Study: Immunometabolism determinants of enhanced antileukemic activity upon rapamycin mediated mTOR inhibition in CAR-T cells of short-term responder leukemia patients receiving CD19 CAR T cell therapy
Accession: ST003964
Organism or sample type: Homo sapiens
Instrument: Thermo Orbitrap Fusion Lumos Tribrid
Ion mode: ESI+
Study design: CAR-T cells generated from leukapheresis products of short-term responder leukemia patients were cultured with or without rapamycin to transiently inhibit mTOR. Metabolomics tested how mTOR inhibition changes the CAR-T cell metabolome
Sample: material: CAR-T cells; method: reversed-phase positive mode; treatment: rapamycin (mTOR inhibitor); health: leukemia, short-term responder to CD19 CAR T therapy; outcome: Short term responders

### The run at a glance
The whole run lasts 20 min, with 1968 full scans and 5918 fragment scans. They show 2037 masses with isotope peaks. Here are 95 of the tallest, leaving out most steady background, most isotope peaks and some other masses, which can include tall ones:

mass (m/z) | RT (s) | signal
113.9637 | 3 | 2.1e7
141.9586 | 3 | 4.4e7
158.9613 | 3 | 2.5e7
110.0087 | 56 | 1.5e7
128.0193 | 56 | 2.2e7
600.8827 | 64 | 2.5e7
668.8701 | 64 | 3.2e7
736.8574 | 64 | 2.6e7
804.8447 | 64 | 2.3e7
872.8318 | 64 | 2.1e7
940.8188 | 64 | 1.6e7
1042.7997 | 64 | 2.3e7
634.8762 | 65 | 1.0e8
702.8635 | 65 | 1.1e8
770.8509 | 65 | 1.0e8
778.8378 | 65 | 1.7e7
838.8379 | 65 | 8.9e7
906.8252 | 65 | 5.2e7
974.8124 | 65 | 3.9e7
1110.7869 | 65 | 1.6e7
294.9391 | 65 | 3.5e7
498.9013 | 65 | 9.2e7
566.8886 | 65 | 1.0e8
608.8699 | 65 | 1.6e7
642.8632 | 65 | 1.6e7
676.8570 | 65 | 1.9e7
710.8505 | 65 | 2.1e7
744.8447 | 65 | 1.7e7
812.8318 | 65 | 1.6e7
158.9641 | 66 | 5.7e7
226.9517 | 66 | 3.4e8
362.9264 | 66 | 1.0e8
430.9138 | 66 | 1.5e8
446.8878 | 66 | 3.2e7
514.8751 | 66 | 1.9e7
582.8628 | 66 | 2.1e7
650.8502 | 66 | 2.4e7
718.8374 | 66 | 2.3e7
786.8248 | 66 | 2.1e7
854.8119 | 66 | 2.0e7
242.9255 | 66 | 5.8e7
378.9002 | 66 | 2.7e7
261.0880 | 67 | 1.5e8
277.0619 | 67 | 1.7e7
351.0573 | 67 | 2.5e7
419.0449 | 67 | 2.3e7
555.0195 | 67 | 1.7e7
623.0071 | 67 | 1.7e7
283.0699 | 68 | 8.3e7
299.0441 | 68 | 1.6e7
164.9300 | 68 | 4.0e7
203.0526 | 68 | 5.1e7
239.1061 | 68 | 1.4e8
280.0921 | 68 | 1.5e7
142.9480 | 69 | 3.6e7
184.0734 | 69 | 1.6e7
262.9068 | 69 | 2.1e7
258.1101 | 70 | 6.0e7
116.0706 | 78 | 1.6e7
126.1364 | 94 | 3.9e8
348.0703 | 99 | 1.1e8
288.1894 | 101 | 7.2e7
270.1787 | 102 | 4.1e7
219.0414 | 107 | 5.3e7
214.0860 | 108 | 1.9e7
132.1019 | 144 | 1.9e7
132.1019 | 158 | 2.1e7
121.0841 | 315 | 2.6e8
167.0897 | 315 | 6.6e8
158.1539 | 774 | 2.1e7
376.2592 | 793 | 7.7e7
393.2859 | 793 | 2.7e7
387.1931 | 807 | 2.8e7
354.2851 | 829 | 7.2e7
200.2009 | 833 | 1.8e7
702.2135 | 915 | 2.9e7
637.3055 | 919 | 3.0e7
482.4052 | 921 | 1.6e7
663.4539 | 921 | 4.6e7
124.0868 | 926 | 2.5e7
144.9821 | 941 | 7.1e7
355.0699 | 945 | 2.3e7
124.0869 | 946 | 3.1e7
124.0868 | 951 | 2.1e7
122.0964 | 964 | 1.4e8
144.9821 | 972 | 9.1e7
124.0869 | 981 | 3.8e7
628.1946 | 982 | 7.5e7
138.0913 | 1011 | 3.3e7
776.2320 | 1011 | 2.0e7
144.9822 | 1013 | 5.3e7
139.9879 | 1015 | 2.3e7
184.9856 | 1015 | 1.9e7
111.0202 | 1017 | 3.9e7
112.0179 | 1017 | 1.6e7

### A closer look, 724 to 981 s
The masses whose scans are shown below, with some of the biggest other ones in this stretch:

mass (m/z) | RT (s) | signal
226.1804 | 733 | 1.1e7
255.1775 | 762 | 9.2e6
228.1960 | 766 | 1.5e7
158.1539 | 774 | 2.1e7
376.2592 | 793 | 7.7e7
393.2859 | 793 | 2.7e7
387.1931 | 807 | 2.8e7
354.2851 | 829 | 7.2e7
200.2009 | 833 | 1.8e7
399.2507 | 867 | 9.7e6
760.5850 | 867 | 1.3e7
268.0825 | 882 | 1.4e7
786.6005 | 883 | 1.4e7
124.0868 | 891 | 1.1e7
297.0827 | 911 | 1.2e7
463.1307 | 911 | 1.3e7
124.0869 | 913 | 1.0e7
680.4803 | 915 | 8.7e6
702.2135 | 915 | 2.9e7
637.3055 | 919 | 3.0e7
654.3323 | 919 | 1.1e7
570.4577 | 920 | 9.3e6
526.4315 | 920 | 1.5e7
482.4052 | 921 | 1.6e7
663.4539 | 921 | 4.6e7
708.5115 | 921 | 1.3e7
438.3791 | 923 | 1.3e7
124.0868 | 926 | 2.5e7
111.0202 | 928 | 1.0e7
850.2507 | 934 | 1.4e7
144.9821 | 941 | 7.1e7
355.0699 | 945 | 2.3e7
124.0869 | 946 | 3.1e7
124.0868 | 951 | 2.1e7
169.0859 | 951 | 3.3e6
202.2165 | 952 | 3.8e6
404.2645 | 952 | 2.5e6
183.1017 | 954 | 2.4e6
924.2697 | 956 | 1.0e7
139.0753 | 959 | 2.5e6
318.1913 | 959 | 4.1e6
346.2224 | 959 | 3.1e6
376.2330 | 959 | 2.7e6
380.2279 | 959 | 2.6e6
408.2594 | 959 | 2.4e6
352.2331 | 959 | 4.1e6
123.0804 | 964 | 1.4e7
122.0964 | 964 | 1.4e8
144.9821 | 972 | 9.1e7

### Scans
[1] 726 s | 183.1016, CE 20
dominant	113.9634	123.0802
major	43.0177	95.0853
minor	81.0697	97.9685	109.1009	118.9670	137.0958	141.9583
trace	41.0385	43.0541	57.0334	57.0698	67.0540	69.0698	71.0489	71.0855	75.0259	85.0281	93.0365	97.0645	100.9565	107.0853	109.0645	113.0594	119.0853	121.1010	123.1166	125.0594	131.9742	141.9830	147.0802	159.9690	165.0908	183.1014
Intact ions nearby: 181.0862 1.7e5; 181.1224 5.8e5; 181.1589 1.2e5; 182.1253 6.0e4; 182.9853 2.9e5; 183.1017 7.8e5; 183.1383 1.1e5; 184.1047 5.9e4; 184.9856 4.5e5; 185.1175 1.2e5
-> Ion C10H15O3+, likely [M+H]+ of C10H14O3; structure open. (p = 0.82).
Annotated peaks: m/z 183.1014 C10H15O3+ (precursor) | m/z 165.0908 C10H13O2+ loss of H2O | m/z 137.0958 C9H13O+ loss of CH2O2 | m/z 125.0594 C7H9O2+ loss of C3H6O | m/z 123.0802 C8H11O+ loss of C2H4O2 | m/z 121.1010 C9H13+ loss of CH2O3 | m/z 119.0853 C9H11+ loss of CH2O2 + H2O | m/z 113.0594 C6H9O2+ loss of C4H6O | m/z 109.1009 C8H13+ loss of C2H2O3 | m/z 109.0645 C7H9O+ loss of C3H6O2 | m/z 97.0645 C6H9O+ loss of C4H6O2 | m/z 95.0853 C7H11+ loss of C3H4O3 | m/z 85.0281 C4H5O2+ loss of C6H10O | m/z 81.0697 C6H9+ | m/z 71.0855 C5H11+ | m/z 71.0489 C4H7O+ | m/z 67.0540 C5H7+ | m/z 57.0334 C3H5O+ | m/z 43.0177 C2H3O+

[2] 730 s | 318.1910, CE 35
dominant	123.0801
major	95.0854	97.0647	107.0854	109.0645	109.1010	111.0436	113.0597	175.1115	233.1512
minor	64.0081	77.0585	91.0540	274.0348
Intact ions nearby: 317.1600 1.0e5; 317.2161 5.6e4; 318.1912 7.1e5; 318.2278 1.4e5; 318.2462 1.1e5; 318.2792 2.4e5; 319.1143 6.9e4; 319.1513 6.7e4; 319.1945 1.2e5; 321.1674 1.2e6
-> Best ion formula, uncertain: C15H28NO6+. (p = 0.54).
Annotated peaks: m/z 175.1115 C12H15O+ | m/z 123.0801 C8H11O+ | m/z 113.0597 C6H9O2+ | m/z 111.0436 C6H7O2+ | m/z 109.1010 C8H13+ | m/z 109.0645 C7H9O+ | m/z 107.0854 C8H11+ | m/z 97.0647 C6H9O+ | m/z 95.0854 C7H11+ | m/z 91.0540 C7H7+

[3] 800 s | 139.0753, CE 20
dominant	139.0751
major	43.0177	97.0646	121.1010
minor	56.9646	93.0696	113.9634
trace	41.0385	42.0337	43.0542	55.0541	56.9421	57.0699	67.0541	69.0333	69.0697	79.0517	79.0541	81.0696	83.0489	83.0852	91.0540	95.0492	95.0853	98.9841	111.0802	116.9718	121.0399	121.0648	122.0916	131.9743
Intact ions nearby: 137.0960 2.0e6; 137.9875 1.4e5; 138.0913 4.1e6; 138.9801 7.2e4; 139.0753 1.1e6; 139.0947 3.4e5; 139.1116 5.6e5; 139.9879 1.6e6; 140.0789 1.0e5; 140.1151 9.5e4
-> Ion C8H11O2+, likely [M+H]+ of C8H10O2; structure open. (p = 0.89).
Annotated peaks: m/z 139.0751 C8H11O2+ (precursor) | m/z 121.0648 C8H9O+ loss of H2O | m/z 111.0802 C7H11O+ loss of CO | m/z 97.0646 C6H9O+ loss of C2H2O | m/z 95.0853 C7H11+ loss of CO2 | m/z 93.0696 C7H9+ loss of CH2O2 | m/z 83.0489 C5H7O+ loss of C3H4O | m/z 81.0696 C6H9+ loss of C2H2O2 | m/z 79.0541 C6H7+ loss of C2H4O2 | m/z 69.0697 C5H9+ loss of C3H2O2 | m/z 69.0333 C4H5O+ loss of C4H6O | m/z 67.0541 C5H7+ loss of C3H4O2 | m/z 55.0541 C4H7+ loss of C4H4O2 | m/z 43.0542 C3H7+ loss of C5H4O2 | m/z 43.0177 C2H3O+ loss of C6H8O | m/z 41.0385 C3H5+ loss of C5H6O2
Ranked candidates for C8H10O2 [M+H]+: 3-Acetyl-2,5-dimethylfuran, CC(=O)c1cc(C)oc1C 36% | 2-Acetyl-3,5-dimethylfuran, CC(=O)c1oc(C)cc1C 4% | 1-(4-methylfuran-2-yl)propan-2-one, CC(=O)Cc1cc(C)co1 3% | not listed 57%

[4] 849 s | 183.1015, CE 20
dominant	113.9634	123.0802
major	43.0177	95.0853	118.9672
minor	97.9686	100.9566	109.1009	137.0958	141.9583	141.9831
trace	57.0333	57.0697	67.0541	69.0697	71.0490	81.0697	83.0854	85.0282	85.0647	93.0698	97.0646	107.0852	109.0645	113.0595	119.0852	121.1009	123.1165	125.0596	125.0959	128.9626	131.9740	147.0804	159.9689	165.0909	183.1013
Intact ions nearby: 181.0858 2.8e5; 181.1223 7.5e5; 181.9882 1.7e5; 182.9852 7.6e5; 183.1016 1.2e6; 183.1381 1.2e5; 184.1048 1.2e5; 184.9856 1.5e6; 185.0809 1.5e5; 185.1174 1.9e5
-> Ion C10H15O3+, likely [M+H]+ of C10H14O3; structure open. Some main peaks are unassigned, so the spectrum may be mixed.

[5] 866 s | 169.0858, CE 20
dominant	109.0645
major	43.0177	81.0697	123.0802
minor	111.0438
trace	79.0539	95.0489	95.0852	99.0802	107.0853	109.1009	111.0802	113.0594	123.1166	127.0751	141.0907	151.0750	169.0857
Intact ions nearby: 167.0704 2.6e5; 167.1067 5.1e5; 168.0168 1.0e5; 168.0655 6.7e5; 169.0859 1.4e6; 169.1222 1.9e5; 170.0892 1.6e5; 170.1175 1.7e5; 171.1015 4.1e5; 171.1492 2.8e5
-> Composition C9H13O3+; not identified further. (p = 1.00).
Annotated peaks: m/z 169.0857 C9H13O3+ (precursor) | m/z 127.0751 C7H11O2+ loss of C2H2O | m/z 123.0802 C8H11O+ loss of CH2O2 | m/z 111.0438 C6H7O2+ loss of C3H6O | m/z 109.0645 C7H9O+ loss of C2H4O2 | m/z 95.0852 C7H11+ loss of C2H2O3 | m/z 81.0697 C6H9+ loss of C3H4O3 | m/z 43.0177 C2H3O+

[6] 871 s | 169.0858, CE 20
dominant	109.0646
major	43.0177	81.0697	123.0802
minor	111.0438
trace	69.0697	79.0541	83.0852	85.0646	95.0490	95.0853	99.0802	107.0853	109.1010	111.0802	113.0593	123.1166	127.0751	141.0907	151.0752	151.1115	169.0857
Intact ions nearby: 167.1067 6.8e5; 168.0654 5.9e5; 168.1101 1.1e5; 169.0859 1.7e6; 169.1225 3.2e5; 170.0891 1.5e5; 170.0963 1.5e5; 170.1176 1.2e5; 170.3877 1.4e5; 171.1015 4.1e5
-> Composition C9H13O3+; not identified further. (p = 1.00).
Annotated peaks: m/z 169.0857 C9H13O3+ (precursor) | m/z 127.0751 C7H11O2+ loss of C2H2O | m/z 123.0802 C8H11O+ loss of CH2O2 | m/z 111.0438 C6H7O2+ loss of C3H6O | m/z 109.0646 C7H9O+ loss of C2H4O2 | m/z 99.0802 C6H11O+ loss of C3H2O2 | m/z 95.0853 C7H11+ loss of C2H2O3 | m/z 81.0697 C6H9+ loss of C3H4O3 | m/z 79.0541 C6H7+ loss of C3H6O3 | m/z 43.0177 C2H3O+

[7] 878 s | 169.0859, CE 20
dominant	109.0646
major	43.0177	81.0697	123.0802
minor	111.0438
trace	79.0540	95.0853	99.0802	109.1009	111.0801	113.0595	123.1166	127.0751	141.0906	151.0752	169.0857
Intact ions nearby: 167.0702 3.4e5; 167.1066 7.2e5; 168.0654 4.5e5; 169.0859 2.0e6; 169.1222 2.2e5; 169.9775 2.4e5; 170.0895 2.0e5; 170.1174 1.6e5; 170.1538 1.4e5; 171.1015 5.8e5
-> Composition C9H13O3+; not identified further. (p = 1.00).
Annotated peaks: m/z 169.0857 C9H13O3+ (precursor) | m/z 127.0751 C7H11O2+ loss of C2H2O | m/z 123.0802 C8H11O+ loss of CH2O2 | m/z 111.0438 C6H7O2+ loss of C3H6O | m/z 109.0646 C7H9O+ loss of C2H4O2 | m/z 95.0853 C7H11+ loss of C2H2O3 | m/z 81.0697 C6H9+ loss of C3H4O3 | m/z 79.0540 C6H7+ loss of C3H6O3 | m/z 43.0177 C2H3O+

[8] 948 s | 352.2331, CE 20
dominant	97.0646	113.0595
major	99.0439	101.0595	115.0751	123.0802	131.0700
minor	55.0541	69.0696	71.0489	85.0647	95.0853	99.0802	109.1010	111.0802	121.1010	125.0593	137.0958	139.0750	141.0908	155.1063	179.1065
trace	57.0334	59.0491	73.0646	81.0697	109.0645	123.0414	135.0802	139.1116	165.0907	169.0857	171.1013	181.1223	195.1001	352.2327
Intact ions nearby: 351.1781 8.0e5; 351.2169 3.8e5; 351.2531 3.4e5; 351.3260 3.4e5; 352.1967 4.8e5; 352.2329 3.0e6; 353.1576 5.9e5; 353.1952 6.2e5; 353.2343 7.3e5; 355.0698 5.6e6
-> Ion C16H34NO7+, likely [M+NH4]+ of C16H30O7; structure open. (p = 0.93). Class: Organooxygen compounds.
Annotated peaks: m/z 352.2327 C16H34NO7+ (precursor) | m/z 181.1223 C11H17O2+ | m/z 179.1065 C11H15O2+ | m/z 171.1013 C9H15O3+ | m/z 169.0857 C9H13O3+ | m/z 165.0907 C10H13O2+ | m/z 155.1063 C9H15O2+ | m/z 141.0908 C8H13O2+ | m/z 139.1116 C9H15O+ | m/z 139.0750 C8H11O2+ | m/z 137.0958 C9H13O+ | m/z 135.0802 C9H11O+ | m/z 131.0700 C6H11O3+ | m/z 125.0593 C7H9O2+ | m/z 123.0802 C8H11O+ | m/z 121.1010 C9H13+ | m/z 115.0751 C6H11O2+ | m/z 113.0595 C6H9O2+ | m/z 111.0802 C7H11O+ | m/z 109.1010 C8H13+ | m/z 109.0645 C7H9O+ | m/z 101.0595 C5H9O2+ | m/z 99.0802 C6H11O+ | m/z 99.0439 C5H7O2+ | m/z 97.0646 C6H9O+ | m/z 95.0853 C7H11+ | m/z 85.0647 C5H9O+ | m/z 81.0697 C6H9+ | m/z 73.0646 C4H9O+ | m/z 71.0489 C4H7O+ | m/z 69.0696 C5H9+ | m/z 59.0491 C3H7O+ | m/z 57.0334 C3H5O+ | m/z 55.0541 C4H7+

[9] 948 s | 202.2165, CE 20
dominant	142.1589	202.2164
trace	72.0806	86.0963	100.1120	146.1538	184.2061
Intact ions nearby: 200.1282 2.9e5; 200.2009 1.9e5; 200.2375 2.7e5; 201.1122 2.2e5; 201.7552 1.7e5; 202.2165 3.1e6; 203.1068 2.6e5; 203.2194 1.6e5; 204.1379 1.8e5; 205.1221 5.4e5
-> Ion C12H28NO+, likely [M+H]+ of C12H27NO; structure open. (p = 0.96).
Annotated peaks: m/z 202.2164 C12H28NO+ (precursor) | m/z 146.1538 C8H20NO+ loss of C4H8 | m/z 142.1589 C9H20N+ loss of C3H8O
Ranked candidates for C12H27NO [M+H]+: 4-(dibutylamino)butan-2-ol, CCCCN(CCCC)CCC(C)O (in silico) 16% | not listed 84%

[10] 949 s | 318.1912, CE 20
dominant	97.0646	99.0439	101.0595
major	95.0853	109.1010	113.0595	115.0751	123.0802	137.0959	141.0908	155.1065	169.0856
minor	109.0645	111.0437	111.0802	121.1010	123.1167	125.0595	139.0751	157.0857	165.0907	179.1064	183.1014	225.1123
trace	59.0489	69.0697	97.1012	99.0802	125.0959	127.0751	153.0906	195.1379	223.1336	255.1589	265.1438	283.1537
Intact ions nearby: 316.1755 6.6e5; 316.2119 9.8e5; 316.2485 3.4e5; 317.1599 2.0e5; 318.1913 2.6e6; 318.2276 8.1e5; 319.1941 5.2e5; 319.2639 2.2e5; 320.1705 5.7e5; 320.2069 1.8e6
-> Composition C15H28NO6+; not identified further. (p = 0.94).
Annotated peaks: m/z 283.1537 C15H23O5+ loss of H2O + NH3 | m/z 265.1438 C15H21O4+ loss of 2 H2O + NH3 | m/z 255.1589 C14H23O4+ loss of CH5NO2 | m/z 225.1123 C12H17O4+ | m/z 195.1379 C12H19O2+ | m/z 183.1014 C10H15O3+ | m/z 169.0856 C9H13O3+ | m/z 165.0907 C10H13O2+ | m/z 157.0857 C8H13O3+ | m/z 155.1065 C9H15O2+ | m/z 153.0906 C9H13O2+ | m/z 141.0908 C8H13O2+ | m/z 139.0751 C8H11O2+ | m/z 137.0959 C9H13O+ | m/z 127.0751 C7H11O2+ | m/z 125.0959 C8H13O+ | m/z 125.0595 C7H9O2+ | m/z 123.1167 C9H15+ | m/z 123.0802 C8H11O+ | m/z 121.1010 C9H13+ | m/z 115.0751 C6H11O2+ | m/z 113.0595 C6H9O2+ | m/z 111.0802 C7H11O+ | m/z 111.0437 C6H7O2+ | m/z 109.1010 C8H13+ | m/z 109.0645 C7H9O+ | m/z 101.0595 C5H9O2+ | m/z 99.0802 C6H11O+ | m/z 99.0439 C5H7O2+ | m/z 97.1012 C7H13+ | m/z 97.0646 C6H9O+ | m/z 95.0853 C7H11+ | m/z 69.0697 C5H9+ | m/z 59.0489 C3H7O+

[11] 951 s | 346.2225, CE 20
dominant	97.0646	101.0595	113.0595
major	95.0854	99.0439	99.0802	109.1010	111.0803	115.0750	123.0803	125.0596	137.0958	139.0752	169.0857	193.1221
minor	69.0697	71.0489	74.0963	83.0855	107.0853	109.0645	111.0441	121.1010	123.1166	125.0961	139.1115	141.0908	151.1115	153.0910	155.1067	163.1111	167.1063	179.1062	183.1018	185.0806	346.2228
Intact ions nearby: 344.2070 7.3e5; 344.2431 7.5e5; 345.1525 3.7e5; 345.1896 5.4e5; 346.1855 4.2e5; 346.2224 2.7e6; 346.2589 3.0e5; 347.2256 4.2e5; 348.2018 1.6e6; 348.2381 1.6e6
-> Composition C17H32NO6+; not identified further. (p = 0.96).
Annotated peaks: m/z 346.2228 C17H32NO6+ (precursor) | m/z 185.0806 C9H13O4+ | m/z 183.1018 C10H15O3+ | m/z 179.1062 C11H15O2+ | m/z 169.0857 C9H13O3+ | m/z 167.1063 C10H15O2+ | m/z 163.1111 C11H15O+ | m/z 155.1067 C9H15O2+ | m/z 153.0910 C9H13O2+ | m/z 151.1115 C10H15O+ | m/z 141.0908 C8H13O2+ | m/z 139.1115 C9H15O+ | m/z 139.0752 C8H11O2+ | m/z 137.0958 C9H13O+ | m/z 125.0961 C8H13O+ | m/z 125.0596 C7H9O2+ | m/z 123.1166 C9H15+ | m/z 123.0803 C8H11O+ | m/z 121.1010 C9H13+ | m/z 115.0750 C6H11O2+ | m/z 113.0595 C6H9O2+ | m/z 111.0803 C7H11O+ | m/z 111.0441 C6H7O2+ | m/z 109.1010 C8H13+ | m/z 109.0645 C7H9O+ | m/z 107.0853 C8H11+ | m/z 101.0595 C5H9O2+ | m/z 99.0802 C6H11O+ | m/z 99.0439 C5H7O2+ | m/z 97.0646 C6H9O+ | m/z 95.0854 C7H11+ | m/z 83.0855 C6H11+ | m/z 71.0489 C4H7O+ | m/z 69.0697 C5H9+

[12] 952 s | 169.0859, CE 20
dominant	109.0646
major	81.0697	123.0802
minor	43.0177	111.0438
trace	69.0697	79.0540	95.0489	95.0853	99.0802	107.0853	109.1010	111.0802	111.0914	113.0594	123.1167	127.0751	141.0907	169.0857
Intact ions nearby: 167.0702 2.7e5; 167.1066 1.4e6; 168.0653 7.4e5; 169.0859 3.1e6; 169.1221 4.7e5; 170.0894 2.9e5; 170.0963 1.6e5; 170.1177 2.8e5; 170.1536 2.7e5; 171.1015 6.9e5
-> Composition C9H13O3+; not identified further. (p = 1.00).
Annotated peaks: m/z 169.0857 C9H13O3+ (precursor) | m/z 127.0751 C7H11O2+ loss of C2H2O | m/z 123.0802 C8H11O+ loss of CH2O2 | m/z 111.0438 C6H7O2+ loss of C3H6O | m/z 109.0646 C7H9O+ loss of C2H4O2 | m/z 99.0802 C6H11O+ loss of C3H2O2 | m/z 95.0853 C7H11+ loss of C2H2O3 | m/z 81.0697 C6H9+ loss of C3H4O3 | m/z 43.0177 C2H3O+

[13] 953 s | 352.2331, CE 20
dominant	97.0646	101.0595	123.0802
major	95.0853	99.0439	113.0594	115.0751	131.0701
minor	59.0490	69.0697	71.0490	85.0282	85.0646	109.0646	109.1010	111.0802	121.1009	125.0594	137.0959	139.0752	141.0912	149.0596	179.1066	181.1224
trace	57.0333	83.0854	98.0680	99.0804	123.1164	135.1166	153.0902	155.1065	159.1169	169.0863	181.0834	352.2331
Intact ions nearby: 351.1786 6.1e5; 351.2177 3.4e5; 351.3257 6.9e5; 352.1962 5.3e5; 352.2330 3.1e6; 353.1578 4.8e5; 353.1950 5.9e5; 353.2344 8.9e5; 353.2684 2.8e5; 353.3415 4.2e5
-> Ion C16H34NO7+, likely [M+NH4]+ of C16H30O7; structure open. (p = 0.93). Class: Organooxygen compounds.
Annotated peaks: m/z 352.2331 C16H34NO7+ (precursor) | m/z 181.1224 C11H17O2+ | m/z 179.1066 C11H15O2+ | m/z 169.0863 C9H13O3+ | m/z 159.1169 C12H15+ | m/z 155.1065 C9H15O2+ | m/z 153.0902 C9H13O2+ | m/z 149.0596 C9H9O2+ | m/z 141.0912 C8H13O2+ | m/z 139.0752 C8H11O2+ | m/z 137.0959 C9H13O+ | m/z 135.1166 C10H15+ | m/z 131.0701 C6H11O3+ | m/z 125.0594 C7H9O2+ | m/z 123.1164 C9H15+ | m/z 123.0802 C8H11O+ | m/z 121.1009 C9H13+ | m/z 115.0751 C6H11O2+ | m/z 113.0594 C6H9O2+ | m/z 111.0802 C7H11O+ | m/z 109.1010 C8H13+ | m/z 109.0646 C7H9O+ | m/z 101.0595 C5H9O2+ | m/z 99.0804 C6H11O+ | m/z 99.0439 C5H7O2+ | m/z 97.0646 C6H9O+ | m/z 95.0853 C7H11+ | m/z 85.0646 C5H9O+ | m/z 85.0282 C4H5O2+ | m/z 83.0854 C6H11+ | m/z 71.0490 C4H7O+ | m/z 69.0697 C5H9+ | m/z 59.0490 C3H7O+ | m/z 57.0333 C3H5O+

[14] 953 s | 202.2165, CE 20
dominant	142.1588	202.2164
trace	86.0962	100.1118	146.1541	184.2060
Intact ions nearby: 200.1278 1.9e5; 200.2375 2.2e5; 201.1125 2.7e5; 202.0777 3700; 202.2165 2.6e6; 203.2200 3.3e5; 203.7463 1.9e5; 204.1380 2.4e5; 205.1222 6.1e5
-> Ion C12H28NO+, likely [M+H]+ of C12H27NO; structure open. (p = 0.86).
Annotated peaks: m/z 202.2164 C12H28NO+ (precursor) | m/z 142.1588 C9H20N+ loss of C3H8O

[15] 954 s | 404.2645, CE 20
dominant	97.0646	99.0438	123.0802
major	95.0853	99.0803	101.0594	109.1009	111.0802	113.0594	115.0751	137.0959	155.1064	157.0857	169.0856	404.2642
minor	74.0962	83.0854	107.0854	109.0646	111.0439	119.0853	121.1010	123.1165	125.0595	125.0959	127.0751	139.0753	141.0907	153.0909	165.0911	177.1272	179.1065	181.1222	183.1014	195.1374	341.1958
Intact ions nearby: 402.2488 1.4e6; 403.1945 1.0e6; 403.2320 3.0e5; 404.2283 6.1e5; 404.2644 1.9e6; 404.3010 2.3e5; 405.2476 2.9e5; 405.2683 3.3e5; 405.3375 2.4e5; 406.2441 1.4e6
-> Composition C20H38NO7+; not identified further. (p = 0.97).
Annotated peaks: m/z 404.2642 C20H38NO7+ (precursor) | m/z 341.1958 C18H29O6+ | m/z 195.1374 C12H19O2+ | m/z 183.1014 C10H15O3+ | m/z 181.1222 C11H17O2+ | m/z 179.1065 C11H15O2+ | m/z 177.1272 C12H17O+ | m/z 169.0856 C9H13O3+ | m/z 165.0911 C10H13O2+ | m/z 157.0857 C8H13O3+ | m/z 155.1064 C9H15O2+ | m/z 153.0909 C9H13O2+ | m/z 141.0907 C8H13O2+ | m/z 139.0753 C8H11O2+ | m/z 137.0959 C9H13O+ | m/z 127.0751 C7H11O2+ | m/z 125.0959 C8H13O+ | m/z 125.0595 C7H9O2+ | m/z 123.1165 C9H15+ | m/z 123.0802 C8H11O+ | m/z 121.1010 C9H13+ | m/z 119.0853 C9H11+ | m/z 115.0751 C6H11O2+ | m/z 113.0594 C6H9O2+ | m/z 111.0802 C7H11O+ | m/z 111.0439 C6H7O2+ | m/z 109.1009 C8H13+ | m/z 109.0646 C7H9O+ | m/z 107.0854 C8H11+ | m/z 101.0594 C5H9O2+ | m/z 99.0803 C6H11O+ | m/z 99.0438 C5H7O2+ | m/z 97.0646 C6H9O+ | m/z 95.0853 C7H11+ | m/z 83.0854 C6H11+

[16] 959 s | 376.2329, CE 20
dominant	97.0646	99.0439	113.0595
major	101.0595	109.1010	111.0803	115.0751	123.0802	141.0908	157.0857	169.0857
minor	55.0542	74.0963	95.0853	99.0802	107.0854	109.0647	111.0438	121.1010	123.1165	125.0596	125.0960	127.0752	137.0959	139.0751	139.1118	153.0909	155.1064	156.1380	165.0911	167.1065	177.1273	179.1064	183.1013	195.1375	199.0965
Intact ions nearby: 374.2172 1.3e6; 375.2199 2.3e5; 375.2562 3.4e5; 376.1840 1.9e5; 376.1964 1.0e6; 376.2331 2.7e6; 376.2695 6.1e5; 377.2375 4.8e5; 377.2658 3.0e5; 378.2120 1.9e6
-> Composition C18H34NO7+; not identified further. (p = 0.98).
Annotated peaks: m/z 199.0965 C10H15O4+ | m/z 195.1375 C12H19O2+ | m/z 183.1013 C10H15O3+ | m/z 179.1064 C11H15O2+ | m/z 177.1273 C12H17O+ | m/z 169.0857 C9H13O3+ | m/z 167.1065 C10H15O2+ | m/z 165.0911 C10H13O2+ | m/z 157.0857 C8H13O3+ | m/z 156.1380 C9H18NO+ | m/z 155.1064 C9H15O2+ | m/z 153.0909 C9H13O2+ | m/z 141.0908 C8H13O2+ | m/z 139.1118 C9H15O+ | m/z 139.0751 C8H11O2+ | m/z 137.0959 C9H13O+ | m/z 127.0752 C7H11O2+ | m/z 125.0960 C8H13O+ | m/z 125.0596 C7H9O2+ | m/z 123.1165 C9H15+ | m/z 123.0802 C8H11O+ | m/z 121.1010 C9H13+ | m/z 115.0751 C6H11O2+ | m/z 113.0595 C6H9O2+ | m/z 111.0803 C7H11O+ | m/z 111.0438 C6H7O2+ | m/z 109.1010 C8H13+ | m/z 109.0647 C7H9O+ | m/z 107.0854 C8H11+ | m/z 101.0595 C5H9O2+ | m/z 99.0802 C6H11O+ | m/z 99.0439 C5H7O2+ | m/z 97.0646 C6H9O+ | m/z 95.0853 C7H11+ | m/z 55.0542 C4H7+

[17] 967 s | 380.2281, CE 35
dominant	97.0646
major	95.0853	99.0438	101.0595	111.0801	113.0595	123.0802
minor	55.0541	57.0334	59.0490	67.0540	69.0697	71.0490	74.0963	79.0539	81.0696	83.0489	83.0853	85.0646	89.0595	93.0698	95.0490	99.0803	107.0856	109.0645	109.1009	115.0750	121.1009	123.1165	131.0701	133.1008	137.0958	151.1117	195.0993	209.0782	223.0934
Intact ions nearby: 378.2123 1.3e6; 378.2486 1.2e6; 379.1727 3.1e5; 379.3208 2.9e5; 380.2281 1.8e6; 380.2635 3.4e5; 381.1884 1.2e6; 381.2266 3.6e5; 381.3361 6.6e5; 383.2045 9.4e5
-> Ion C17H34NO8+, likely [M+NH4]+ of C17H30O8; structure open. (p = 0.93).
Annotated peaks: m/z 151.1117 C10H15O+ | m/z 137.0958 C9H13O+ | m/z 133.1008 C10H13+ | m/z 131.0701 C6H11O3+ | m/z 123.1165 C9H15+ | m/z 123.0802 C8H11O+ | m/z 121.1009 C9H13+ | m/z 115.0750 C6H11O2+ | m/z 113.0595 C6H9O2+ | m/z 111.0801 C7H11O+ | m/z 109.1009 C8H13+ | m/z 109.0645 C7H9O+ | m/z 107.0856 C8H11+ | m/z 101.0595 C5H9O2+ | m/z 99.0803 C6H11O+ | m/z 99.0438 C5H7O2+ | m/z 97.0646 C6H9O+ | m/z 95.0853 C7H11+ | m/z 95.0490 C6H7O+ | m/z 93.0698 C7H9+ | m/z 89.0595 C4H9O2+ | m/z 85.0646 C5H9O+ | m/z 83.0853 C6H11+ | m/z 83.0489 C5H7O+ | m/z 81.0696 C6H9+ | m/z 79.0539 C6H7+ | m/z 71.0490 C4H7O+ | m/z 69.0697 C5H9+ | m/z 67.0540 C5H7+ | m/z 59.0490 C3H7O+ | m/z 57.0334 C3H5O+ | m/z 55.0541 C4H7+

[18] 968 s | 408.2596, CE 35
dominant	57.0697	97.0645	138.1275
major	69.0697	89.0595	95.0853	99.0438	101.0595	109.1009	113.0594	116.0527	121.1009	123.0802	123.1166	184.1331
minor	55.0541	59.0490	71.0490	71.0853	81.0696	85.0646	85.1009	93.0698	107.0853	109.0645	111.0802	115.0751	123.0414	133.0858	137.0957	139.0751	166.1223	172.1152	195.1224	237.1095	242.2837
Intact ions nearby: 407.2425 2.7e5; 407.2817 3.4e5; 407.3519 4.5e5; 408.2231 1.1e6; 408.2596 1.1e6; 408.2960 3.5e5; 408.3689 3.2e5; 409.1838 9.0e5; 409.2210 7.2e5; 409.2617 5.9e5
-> Low-mass fragments fit 166.1223 C10H16NO+, 139.0751 C8H11O2+, 138.1275 C9H16N+, 137.0957 C9H13O+, 133.0858 C6H13O3+, 123.1166 C9H15+, 123.0802 C8H11O+, 121.1009 C9H13+, 115.0751 C6H11O2+, 113.0594 C6H9O2+, 111.0802 C7H11O+, 109.1009 C8H13+, 109.0645 C7H9O+, 107.0853 C8H11+, 101.0595 C5H9O2+, 99.0438 C5H7O2+, 97.0645 C6H9O+, 95.0853 C7H11+, 93.0698 C7H9+, 89.0595 C4H9O2+, 85.1009 C6H13+, 85.0646 C5H9O+, 81.0696 C6H9+, 71.0853 C5H11+, 71.0490 C4H7O+, 69.0697 C5H9+, 59.0490 C3H7O+, 57.0697 C4H9+, 55.0541 C4H7+. Possible markers: 133.0858 (polyethylene glycol unit), 89.0595 (polyethylene glycol unit). The spectrum may be mixed.

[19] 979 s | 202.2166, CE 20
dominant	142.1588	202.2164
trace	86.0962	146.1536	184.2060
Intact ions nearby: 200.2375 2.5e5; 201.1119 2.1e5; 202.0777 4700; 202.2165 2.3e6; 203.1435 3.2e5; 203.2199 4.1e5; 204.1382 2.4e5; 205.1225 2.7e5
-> Ion C12H28NO+, likely [M+H]+ of C12H27NO; structure open. (p = 0.86).
Annotated peaks: m/z 202.2164 C12H28NO+ (precursor) | m/z 142.1588 C9H20N+ loss of C3H8O

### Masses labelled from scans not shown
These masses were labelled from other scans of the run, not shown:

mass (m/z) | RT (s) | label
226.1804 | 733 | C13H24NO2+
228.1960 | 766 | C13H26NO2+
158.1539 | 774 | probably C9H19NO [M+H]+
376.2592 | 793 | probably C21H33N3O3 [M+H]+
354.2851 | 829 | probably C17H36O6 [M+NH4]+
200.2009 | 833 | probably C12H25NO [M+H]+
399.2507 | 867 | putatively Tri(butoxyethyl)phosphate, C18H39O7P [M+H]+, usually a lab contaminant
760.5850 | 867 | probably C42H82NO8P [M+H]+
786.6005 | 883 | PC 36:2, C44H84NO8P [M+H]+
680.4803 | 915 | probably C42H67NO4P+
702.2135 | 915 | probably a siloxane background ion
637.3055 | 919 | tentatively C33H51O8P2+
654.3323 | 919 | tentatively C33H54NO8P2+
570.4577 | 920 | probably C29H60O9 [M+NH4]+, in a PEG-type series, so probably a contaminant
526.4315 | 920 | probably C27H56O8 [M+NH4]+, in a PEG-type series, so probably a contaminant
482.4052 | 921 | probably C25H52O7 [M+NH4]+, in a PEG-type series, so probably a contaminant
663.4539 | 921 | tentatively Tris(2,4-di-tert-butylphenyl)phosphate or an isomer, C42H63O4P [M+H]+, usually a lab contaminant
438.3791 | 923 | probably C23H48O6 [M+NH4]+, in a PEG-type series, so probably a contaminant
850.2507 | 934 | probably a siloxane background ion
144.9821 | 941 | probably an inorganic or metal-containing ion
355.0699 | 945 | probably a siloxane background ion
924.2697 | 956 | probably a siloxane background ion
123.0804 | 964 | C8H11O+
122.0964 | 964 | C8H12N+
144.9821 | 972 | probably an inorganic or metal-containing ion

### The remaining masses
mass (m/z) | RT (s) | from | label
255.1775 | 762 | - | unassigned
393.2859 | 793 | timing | probably [M+NH4]+ of the molecule that gives 376.2592 (C21H33N3O3)
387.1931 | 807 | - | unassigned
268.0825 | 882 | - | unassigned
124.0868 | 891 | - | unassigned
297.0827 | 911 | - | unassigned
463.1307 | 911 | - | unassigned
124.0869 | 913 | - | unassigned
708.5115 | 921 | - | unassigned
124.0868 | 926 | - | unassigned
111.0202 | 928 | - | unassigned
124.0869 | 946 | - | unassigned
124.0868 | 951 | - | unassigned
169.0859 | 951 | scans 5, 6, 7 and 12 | C9H13O3+
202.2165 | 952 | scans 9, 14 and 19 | probably C12H27NO [M+H]+
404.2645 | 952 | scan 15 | C20H38NO7+
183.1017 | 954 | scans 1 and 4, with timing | C10H15O3+, probably an in-source fragment of the molecule that gives 346.2224 (C17H32NO6+), in a PEG-type series, so probably a contaminant
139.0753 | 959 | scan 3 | probably C8H10O2 [M+H]+
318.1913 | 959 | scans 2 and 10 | tentatively C15H28NO6+
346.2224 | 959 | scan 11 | C17H32NO6+, in a PEG-type series, so probably a contaminant
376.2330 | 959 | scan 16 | C18H34NO7+, in a PEG-type series, so probably a contaminant
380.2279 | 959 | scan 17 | probably C17H30O8 [M+NH4]+
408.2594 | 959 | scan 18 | unassigned
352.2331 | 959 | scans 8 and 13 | probably C16H30O7 [M+NH4]+

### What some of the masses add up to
- At 793 s, 2 masses probably come from one molecule, C21H33N3O3: 376.2592 [M+H]+ and 393.2859 [M+NH4]+.